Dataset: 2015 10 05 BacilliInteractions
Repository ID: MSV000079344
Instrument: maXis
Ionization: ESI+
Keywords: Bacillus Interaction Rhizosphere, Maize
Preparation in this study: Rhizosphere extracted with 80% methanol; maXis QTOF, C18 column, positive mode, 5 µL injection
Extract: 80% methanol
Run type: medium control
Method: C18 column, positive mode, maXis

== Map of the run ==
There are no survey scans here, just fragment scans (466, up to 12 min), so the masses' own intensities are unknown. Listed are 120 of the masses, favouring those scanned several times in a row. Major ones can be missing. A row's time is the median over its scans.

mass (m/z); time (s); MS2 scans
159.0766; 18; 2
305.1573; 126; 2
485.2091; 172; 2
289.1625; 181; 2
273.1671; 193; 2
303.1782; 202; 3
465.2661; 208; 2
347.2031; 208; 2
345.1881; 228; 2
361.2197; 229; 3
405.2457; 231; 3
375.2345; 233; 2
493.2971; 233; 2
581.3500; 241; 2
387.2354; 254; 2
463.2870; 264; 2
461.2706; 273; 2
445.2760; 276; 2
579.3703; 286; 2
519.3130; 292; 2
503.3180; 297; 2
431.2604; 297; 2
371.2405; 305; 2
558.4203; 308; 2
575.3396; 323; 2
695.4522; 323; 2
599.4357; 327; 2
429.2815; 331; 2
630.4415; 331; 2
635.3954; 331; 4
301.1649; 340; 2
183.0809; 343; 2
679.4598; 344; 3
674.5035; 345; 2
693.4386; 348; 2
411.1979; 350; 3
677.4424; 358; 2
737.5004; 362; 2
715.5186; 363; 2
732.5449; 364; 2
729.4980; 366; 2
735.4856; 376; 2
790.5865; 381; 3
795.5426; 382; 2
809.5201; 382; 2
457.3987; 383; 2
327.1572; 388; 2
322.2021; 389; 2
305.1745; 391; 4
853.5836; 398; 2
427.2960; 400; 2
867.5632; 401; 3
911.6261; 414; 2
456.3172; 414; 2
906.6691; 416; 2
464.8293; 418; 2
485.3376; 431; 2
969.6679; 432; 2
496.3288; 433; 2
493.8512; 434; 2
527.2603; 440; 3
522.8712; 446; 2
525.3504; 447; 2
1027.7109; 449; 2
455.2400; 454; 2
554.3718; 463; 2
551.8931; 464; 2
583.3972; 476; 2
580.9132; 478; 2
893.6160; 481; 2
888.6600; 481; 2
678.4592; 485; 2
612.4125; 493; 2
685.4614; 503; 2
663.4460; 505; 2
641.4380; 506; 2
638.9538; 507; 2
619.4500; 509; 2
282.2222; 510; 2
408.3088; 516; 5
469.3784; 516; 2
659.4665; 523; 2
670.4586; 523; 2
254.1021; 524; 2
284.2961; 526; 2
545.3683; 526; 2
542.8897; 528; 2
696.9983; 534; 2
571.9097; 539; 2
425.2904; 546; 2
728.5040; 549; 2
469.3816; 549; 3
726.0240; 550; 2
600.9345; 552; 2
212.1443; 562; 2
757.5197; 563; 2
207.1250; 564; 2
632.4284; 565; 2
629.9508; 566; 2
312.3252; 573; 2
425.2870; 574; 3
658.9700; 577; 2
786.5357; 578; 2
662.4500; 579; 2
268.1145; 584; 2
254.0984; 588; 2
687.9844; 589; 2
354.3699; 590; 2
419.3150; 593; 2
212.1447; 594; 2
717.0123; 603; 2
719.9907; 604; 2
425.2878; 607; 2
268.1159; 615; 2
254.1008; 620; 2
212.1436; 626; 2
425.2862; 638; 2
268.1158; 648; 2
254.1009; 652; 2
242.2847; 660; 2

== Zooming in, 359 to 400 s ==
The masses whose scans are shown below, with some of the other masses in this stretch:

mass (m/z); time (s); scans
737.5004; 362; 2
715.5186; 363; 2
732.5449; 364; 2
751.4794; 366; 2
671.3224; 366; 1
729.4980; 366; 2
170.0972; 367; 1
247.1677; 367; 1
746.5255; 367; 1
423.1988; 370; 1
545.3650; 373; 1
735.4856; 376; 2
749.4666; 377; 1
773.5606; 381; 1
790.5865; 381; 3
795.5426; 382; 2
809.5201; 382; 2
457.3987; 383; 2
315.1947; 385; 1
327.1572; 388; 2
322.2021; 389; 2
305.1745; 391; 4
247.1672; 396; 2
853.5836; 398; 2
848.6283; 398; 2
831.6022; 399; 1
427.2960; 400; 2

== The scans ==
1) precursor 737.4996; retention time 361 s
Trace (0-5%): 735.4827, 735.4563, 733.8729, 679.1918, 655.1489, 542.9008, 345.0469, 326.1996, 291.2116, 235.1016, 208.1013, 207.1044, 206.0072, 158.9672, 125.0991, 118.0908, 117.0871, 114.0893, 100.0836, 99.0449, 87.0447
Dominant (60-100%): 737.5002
Tentative composition C36H74NaO13+. Another ion of the same compound would help confirm this.

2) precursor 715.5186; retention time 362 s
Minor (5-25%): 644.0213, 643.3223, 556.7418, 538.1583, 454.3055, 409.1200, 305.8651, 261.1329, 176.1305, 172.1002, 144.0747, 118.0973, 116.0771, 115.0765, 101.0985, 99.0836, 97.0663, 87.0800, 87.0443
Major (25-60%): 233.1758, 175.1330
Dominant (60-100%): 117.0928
Tentative composition C36H75O13+.

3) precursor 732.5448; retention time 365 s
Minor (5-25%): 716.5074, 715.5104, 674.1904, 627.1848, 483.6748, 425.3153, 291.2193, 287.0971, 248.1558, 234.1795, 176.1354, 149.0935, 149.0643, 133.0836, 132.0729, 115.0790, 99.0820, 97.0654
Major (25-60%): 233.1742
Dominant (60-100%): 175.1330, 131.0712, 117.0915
Tentative composition C36H78NO13+.
Annotated peaks:
287.0971 = C9H19O10+
233.1742 = C12H25O4+
175.1330 = C9H19O3+
131.0712 = C6H11O3+
117.0915 = C6H13O2+
97.0654 = C6H9O+

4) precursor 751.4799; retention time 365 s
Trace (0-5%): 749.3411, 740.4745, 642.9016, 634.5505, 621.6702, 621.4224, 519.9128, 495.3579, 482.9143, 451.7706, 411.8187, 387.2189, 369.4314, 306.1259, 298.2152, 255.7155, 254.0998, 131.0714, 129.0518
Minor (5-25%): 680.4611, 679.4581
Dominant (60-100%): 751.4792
Tentative composition C36H72NaO14+. Another ion of the same compound would help confirm this.

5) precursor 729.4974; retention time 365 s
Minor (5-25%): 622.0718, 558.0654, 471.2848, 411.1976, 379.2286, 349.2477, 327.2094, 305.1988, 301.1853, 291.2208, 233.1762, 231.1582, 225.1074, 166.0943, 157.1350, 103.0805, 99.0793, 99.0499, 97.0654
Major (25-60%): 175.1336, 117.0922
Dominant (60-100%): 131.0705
Tentative composition C36H73O14+.
Annotated peaks:
379.2286 = C25H31O3+
327.2094 = C25H27+
305.1988 = C15H29O6+
233.1762 = C12H25O4+
231.1582 = C12H23O4+
175.1336 = C9H19O3+
131.0705 = C6H11O3+
117.0922 = C6H13O2+
99.0793 = C6H11O+
97.0654 = C6H9O+
Structure candidates for C36H72O14 [M+H]+, most likely first:
CC(O)COC(C)COC(C)COC(C)COC(C)COC(C)COC(C)COC(C)COC(C)COC(C)COC(C)COCCC(=O)O (0.32)
something else (0.68)

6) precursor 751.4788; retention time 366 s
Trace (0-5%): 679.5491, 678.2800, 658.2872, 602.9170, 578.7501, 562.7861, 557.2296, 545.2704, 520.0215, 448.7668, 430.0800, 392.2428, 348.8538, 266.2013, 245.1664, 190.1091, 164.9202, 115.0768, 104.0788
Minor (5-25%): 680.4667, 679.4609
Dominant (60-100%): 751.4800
Tentative composition C36H72NaO14+. Another ion of the same compound would help confirm this.

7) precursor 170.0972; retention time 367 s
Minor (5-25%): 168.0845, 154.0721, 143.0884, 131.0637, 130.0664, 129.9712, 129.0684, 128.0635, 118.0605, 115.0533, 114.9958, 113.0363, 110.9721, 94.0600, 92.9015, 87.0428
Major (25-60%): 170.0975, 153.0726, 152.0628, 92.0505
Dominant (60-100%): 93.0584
Ion formula C12H12N+; adduct and structure open. Likely class: Benzene and substituted derivatives. This scan alone may not settle the call.
Annotated peaks:
170.0975 = C12H12N+ (precursor)
130.0664 = C9H8N+
115.0533 = C9H7+
92.0505 = C6H6N+

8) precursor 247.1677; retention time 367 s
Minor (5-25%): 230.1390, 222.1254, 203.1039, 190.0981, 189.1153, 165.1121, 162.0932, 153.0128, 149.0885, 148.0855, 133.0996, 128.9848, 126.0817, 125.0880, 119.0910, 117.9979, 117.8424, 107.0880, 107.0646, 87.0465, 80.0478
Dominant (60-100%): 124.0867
Tentative composition C12H19N6+. This spectrum alone may not be enough to confirm it.
Annotated peaks:
230.1390 = C12H16N5+
203.1039 = C9H11N6+
189.1153 = C10H13N4+
124.0867 = C6H10N3+

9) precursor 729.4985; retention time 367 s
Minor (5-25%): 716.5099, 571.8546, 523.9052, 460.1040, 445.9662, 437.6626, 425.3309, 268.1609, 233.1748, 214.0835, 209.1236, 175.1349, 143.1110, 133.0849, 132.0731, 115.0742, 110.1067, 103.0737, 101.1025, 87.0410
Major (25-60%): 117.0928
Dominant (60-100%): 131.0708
Tentative composition C36H73O14+.
Annotated peaks:
233.1748 = C12H25O4+
133.0849 = C6H13O3+
131.0708 = C6H11O3+
115.0742 = C6H11O2+
Structure candidates for C36H72O14 [M+H]+, most likely first:
CC(O)COC(C)COC(C)COC(C)COC(C)COC(C)COC(C)COC(C)COC(C)COC(C)COC(C)COCCC(=O)O (0.14)
CCCCCCCCCCOCCOCCOCCOCCOCCOCCOCCOCCOCCOCCOCCOCCOC(C)=O (0.05)
something else (0.81)

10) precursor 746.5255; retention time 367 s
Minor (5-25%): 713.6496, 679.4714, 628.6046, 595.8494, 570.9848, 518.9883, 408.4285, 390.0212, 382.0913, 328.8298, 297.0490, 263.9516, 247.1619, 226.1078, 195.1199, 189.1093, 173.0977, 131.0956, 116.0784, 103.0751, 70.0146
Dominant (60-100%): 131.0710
Tentative composition C36H76NO14+. Another ion of the same compound would help confirm this.

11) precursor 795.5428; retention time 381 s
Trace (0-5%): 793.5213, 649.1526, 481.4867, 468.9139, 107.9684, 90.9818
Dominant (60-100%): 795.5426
Tentative composition C39H80NaO14+. Another ion of the same compound would help confirm this.

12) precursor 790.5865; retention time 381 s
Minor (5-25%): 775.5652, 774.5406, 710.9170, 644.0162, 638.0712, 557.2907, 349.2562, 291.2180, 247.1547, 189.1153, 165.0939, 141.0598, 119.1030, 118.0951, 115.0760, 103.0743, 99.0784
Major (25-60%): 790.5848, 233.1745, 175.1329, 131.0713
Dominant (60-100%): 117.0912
Tentatively CC(O)COC(C)COC(C)COC(C)COC(C)COC(C)COC(C)COC(C)COC(C)COC(C)COC(C)COC(C)COC(C)CO (C39H80O14, [M+NH4]+). This scan alone may not settle the call.
Annotated peaks:
790.5848 = C39H84NO14+ (precursor)
349.2562 = C18H37O6+
291.2180 = C15H31O5+
247.1547 = C12H23O5+
233.1745 = C12H25O4+
175.1329 = C9H19O3+
131.0713 = C6H11O3+
117.0912 = C6H13O2+
115.0760 = C6H11O2+
103.0743 = C5H11O2+
Structure candidates for C39H80O14 [M+NH4]+, most likely first:
CC(O)COC(C)COC(C)COC(C)COC(C)COC(C)COC(C)COC(C)COC(C)COC(C)COC(C)COC(C)COC(C)CO (0.65)
something else (0.35)

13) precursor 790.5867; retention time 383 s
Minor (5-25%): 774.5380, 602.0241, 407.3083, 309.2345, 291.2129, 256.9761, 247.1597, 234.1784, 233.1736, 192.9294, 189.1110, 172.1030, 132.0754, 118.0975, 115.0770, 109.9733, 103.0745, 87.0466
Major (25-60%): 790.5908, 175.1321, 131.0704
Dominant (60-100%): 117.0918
Tentatively CC(O)COC(C)COC(C)COC(C)COC(C)COC(C)COC(C)COC(C)COC(C)COC(C)COC(C)COC(C)COC(C)CO (C39H80O14, [M+NH4]+). This scan alone may not settle the call.
Annotated peaks:
790.5908 = C39H84NO14+ (precursor)
291.2129 = C22H27+
233.1736 = C12H25O4+
189.1110 = C9H17O4+
175.1321 = C9H19O3+
131.0704 = C6H11O3+
117.0918 = C6H13O2+
103.0745 = C5H11O2+
Structure candidates for C39H80O14 [M+NH4]+, most likely first:
CC(O)COC(C)COC(C)COC(C)COC(C)COC(C)COC(C)COC(C)COC(C)COC(C)COC(C)COC(C)COC(C)CO (0.65)
something else (0.35)

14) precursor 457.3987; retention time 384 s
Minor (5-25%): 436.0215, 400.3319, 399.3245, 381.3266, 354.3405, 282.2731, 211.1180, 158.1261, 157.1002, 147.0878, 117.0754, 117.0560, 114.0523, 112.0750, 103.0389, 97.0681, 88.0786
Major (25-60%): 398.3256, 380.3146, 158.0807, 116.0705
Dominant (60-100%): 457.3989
Neutral losses: C3H9N to 398.3256. Low-mass fragments fit 116.0705 C5H10NO2+, 103.0389 C4H7O3+. Formula candidates: C26H53N2O4+, score 0.24.

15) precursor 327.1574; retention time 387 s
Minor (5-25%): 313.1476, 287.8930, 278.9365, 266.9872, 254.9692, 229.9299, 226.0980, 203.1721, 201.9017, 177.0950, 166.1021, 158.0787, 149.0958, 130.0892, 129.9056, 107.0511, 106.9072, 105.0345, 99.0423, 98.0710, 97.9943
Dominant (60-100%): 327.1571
Tentative composition C18H24NaO4+. Another ion of the same compound would help confirm this.

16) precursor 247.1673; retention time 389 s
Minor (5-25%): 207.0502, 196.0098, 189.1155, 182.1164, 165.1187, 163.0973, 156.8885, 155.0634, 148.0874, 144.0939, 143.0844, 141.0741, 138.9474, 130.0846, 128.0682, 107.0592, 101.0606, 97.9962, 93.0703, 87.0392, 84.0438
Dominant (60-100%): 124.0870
Tentative composition C12H19N6+. This spectrum alone may not be enough to confirm it.
Annotated peaks:
163.0973 = C8H11N4+
148.0874 = C8H10N3+
124.0870 = C6H10N3+
107.0592 = C6H7N2+
93.0703 = C7H9+

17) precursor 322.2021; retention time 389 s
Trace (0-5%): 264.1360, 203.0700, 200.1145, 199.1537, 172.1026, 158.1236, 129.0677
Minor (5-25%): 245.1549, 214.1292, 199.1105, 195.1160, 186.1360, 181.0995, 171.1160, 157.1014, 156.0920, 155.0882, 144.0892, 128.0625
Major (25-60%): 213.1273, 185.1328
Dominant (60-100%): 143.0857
Tentative composition C18H28NO4+.
Annotated peaks:
245.1549 = C16H21O2+
213.1273 = C15H17O+
195.1160 = C15H15+
185.1328 = C14H17+
171.1160 = C13H15+
157.1014 = C12H13+
143.0857 = C11H11+
Structure candidates for C18H24O4 [M+NH4]+, most likely first:
CCC1(CC)c2ccccc2CC(C(=O)OC)C1C(=O)OC (0.15)
COC(=O)C1Cc2ccccc2C(C)(C(C)C)C1C(=O)OC (0.12)
something else (0.73)

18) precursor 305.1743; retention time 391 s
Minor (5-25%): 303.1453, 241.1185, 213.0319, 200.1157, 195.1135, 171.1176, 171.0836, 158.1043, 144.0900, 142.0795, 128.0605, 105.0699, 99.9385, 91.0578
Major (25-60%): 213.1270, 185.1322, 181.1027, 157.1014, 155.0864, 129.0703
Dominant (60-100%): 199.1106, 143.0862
Tentative composition C18H25O4+.
Annotated peaks:
213.1270 = C15H17O+
199.1106 = C14H15O+
185.1322 = C14H17+
171.1176 = C13H15+
157.1014 = C12H13+
155.0864 = C12H11+
143.0862 = C11H11+
129.0703 = C10H9+
105.0699 = C8H9+

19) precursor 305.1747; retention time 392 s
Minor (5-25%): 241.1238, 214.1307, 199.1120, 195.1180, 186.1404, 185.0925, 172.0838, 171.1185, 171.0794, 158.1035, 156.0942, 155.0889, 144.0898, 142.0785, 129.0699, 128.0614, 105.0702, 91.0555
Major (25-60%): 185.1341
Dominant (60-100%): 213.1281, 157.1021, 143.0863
Tentative composition C18H25O4+. This scan alone may not settle the call.
Annotated peaks:
241.1238 = C16H17O2+
213.1281 = C15H17O+
199.1120 = C14H15O+
195.1180 = C15H15+
185.1341 = C14H17+
171.1185 = C13H15+
171.0794 = C12H11O+
157.1021 = C12H13+
143.0863 = C11H11+
129.0699 = C10H9+
105.0702 = C8H9+
91.0555 = C7H7+

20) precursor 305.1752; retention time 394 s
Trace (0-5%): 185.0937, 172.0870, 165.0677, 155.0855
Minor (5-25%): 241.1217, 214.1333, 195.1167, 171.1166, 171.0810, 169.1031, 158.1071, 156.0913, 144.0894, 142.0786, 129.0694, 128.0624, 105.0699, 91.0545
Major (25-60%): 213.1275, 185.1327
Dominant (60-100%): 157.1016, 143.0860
Tentative composition C18H25O4+. This scan alone may not settle the call.
Annotated peaks:
241.1217 = C16H17O2+
213.1275 = C15H17O+
195.1167 = C15H15+
185.1327 = C14H17+
171.1166 = C13H15+
171.0810 = C12H11O+
157.1016 = C12H13+
155.0855 = C12H11+
143.0860 = C11H11+
129.0694 = C10H9+
105.0699 = C8H9+
91.0545 = C7H7+

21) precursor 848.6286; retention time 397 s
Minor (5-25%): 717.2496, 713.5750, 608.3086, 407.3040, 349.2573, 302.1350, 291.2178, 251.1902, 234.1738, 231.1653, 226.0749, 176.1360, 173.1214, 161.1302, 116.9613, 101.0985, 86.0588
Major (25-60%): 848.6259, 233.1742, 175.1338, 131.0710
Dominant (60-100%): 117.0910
Likely CC(O)COC(C)COC(C)COC(C)COC(C)COC(C)COC(C)COC(C)COC(C)COC(C)COC(C)COC(C)COC(C)COC(C)CO (C42H86O15, [M+NH4]+).
Annotated peaks:
848.6259 = C42H90NO15+ (precursor)
349.2573 = C18H37O6+
291.2178 = C15H31O5+
233.1742 = C12H25O4+
175.1338 = C9H19O3+
131.0710 = C6H11O3+
117.0910 = C6H13O2+
Structure candidates for C42H86O15 [M+NH4]+, most likely first:
CC(O)COC(C)COC(C)COC(C)COC(C)COC(C)COC(C)COC(C)COC(C)COC(C)COC(C)COC(C)COC(C)COC(C)CO (0.70)
something else (0.30)

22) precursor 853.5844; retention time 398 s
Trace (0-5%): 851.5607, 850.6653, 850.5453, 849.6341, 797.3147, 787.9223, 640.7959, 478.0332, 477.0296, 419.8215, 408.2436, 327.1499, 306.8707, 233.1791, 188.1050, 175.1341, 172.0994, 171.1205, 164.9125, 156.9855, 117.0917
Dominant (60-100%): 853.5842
Comes out with scan 21, and together they fit one molecule, C42H86O15, as [M+NH4]+ there and [M+Na]+ here. The ion is then C42H86NaO15+.

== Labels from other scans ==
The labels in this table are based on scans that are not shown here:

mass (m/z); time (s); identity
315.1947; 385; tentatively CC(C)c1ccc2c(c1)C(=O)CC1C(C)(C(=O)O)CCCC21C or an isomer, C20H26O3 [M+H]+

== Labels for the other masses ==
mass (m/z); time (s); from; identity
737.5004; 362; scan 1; tentatively C36H74NaO13+
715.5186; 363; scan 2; tentatively C36H75O13+
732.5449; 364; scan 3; tentatively C36H78NO13+
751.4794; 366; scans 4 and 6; tentatively C36H72NaO14+
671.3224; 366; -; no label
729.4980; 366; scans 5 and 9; tentatively C36H73O14+
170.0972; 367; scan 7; probably C12H12N+
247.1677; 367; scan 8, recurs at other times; tentatively C12H19N6+ (perhaps background, or a peak's tail)
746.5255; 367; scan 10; tentatively C36H76NO14+
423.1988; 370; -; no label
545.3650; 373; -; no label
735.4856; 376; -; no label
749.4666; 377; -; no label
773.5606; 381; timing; probably [M+H]+ of the molecule that gives 790.5865 (C39H80O14), usually a lab contaminant
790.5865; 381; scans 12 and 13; tentatively CC(O)COC(C)COC(C)COC(C)COC(C)COC(C)COC(C)COC(C)COC(C)COC(C)COC(C)COC(C)COC(C)CO, C39H80O14 [M+NH4]+, usually a lab contaminant
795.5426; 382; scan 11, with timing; probably [M+Na]+ of the molecule that gives 790.5865 (C39H80O14), usually a lab contaminant
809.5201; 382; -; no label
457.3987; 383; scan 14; no label
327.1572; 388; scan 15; tentatively C18H24NaO4+
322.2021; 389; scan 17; tentatively C18H28NO4+
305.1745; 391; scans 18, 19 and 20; tentatively C18H25O4+
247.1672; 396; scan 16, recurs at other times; tentatively C12H19N6+ (perhaps background, or a peak's tail)
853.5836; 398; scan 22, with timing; probably [M+Na]+ of the molecule that gives 848.6283 (C42H86O15), usually a lab contaminant
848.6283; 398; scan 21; likely CC(O)COC(C)COC(C)COC(C)COC(C)COC(C)COC(C)COC(C)COC(C)COC(C)COC(C)COC(C)COC(C)COC(C)CO, C42H86O15 [M+NH4]+, usually a lab contaminant
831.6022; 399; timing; probably [M+H]+ of the molecule that gives 848.6283 (C42H86O15), usually a lab contaminant
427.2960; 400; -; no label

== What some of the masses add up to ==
- At 381 s, 3 masses probably come from one molecule, tentatively CC(O)COC(C)COC(C)COC(C)COC(C)COC(C)COC(C)COC(C)COC(C)COC(C)COC(C)COC(C)COC(C)CO (C39H80O14), usually a lab contaminant: 790.5865 [M+NH4]+, 773.5606 [M+H]+ and 795.5426 [M+Na]+.
- At 398 s, 3 masses probably come from one molecule, likely CC(O)COC(C)COC(C)COC(C)COC(C)COC(C)COC(C)COC(C)COC(C)COC(C)COC(C)COC(C)COC(C)COC(C)CO (C42H86O15), usually a lab contaminant: 848.6283 [M+NH4]+, 831.6022 [M+H]+ and 853.5836 [M+Na]+.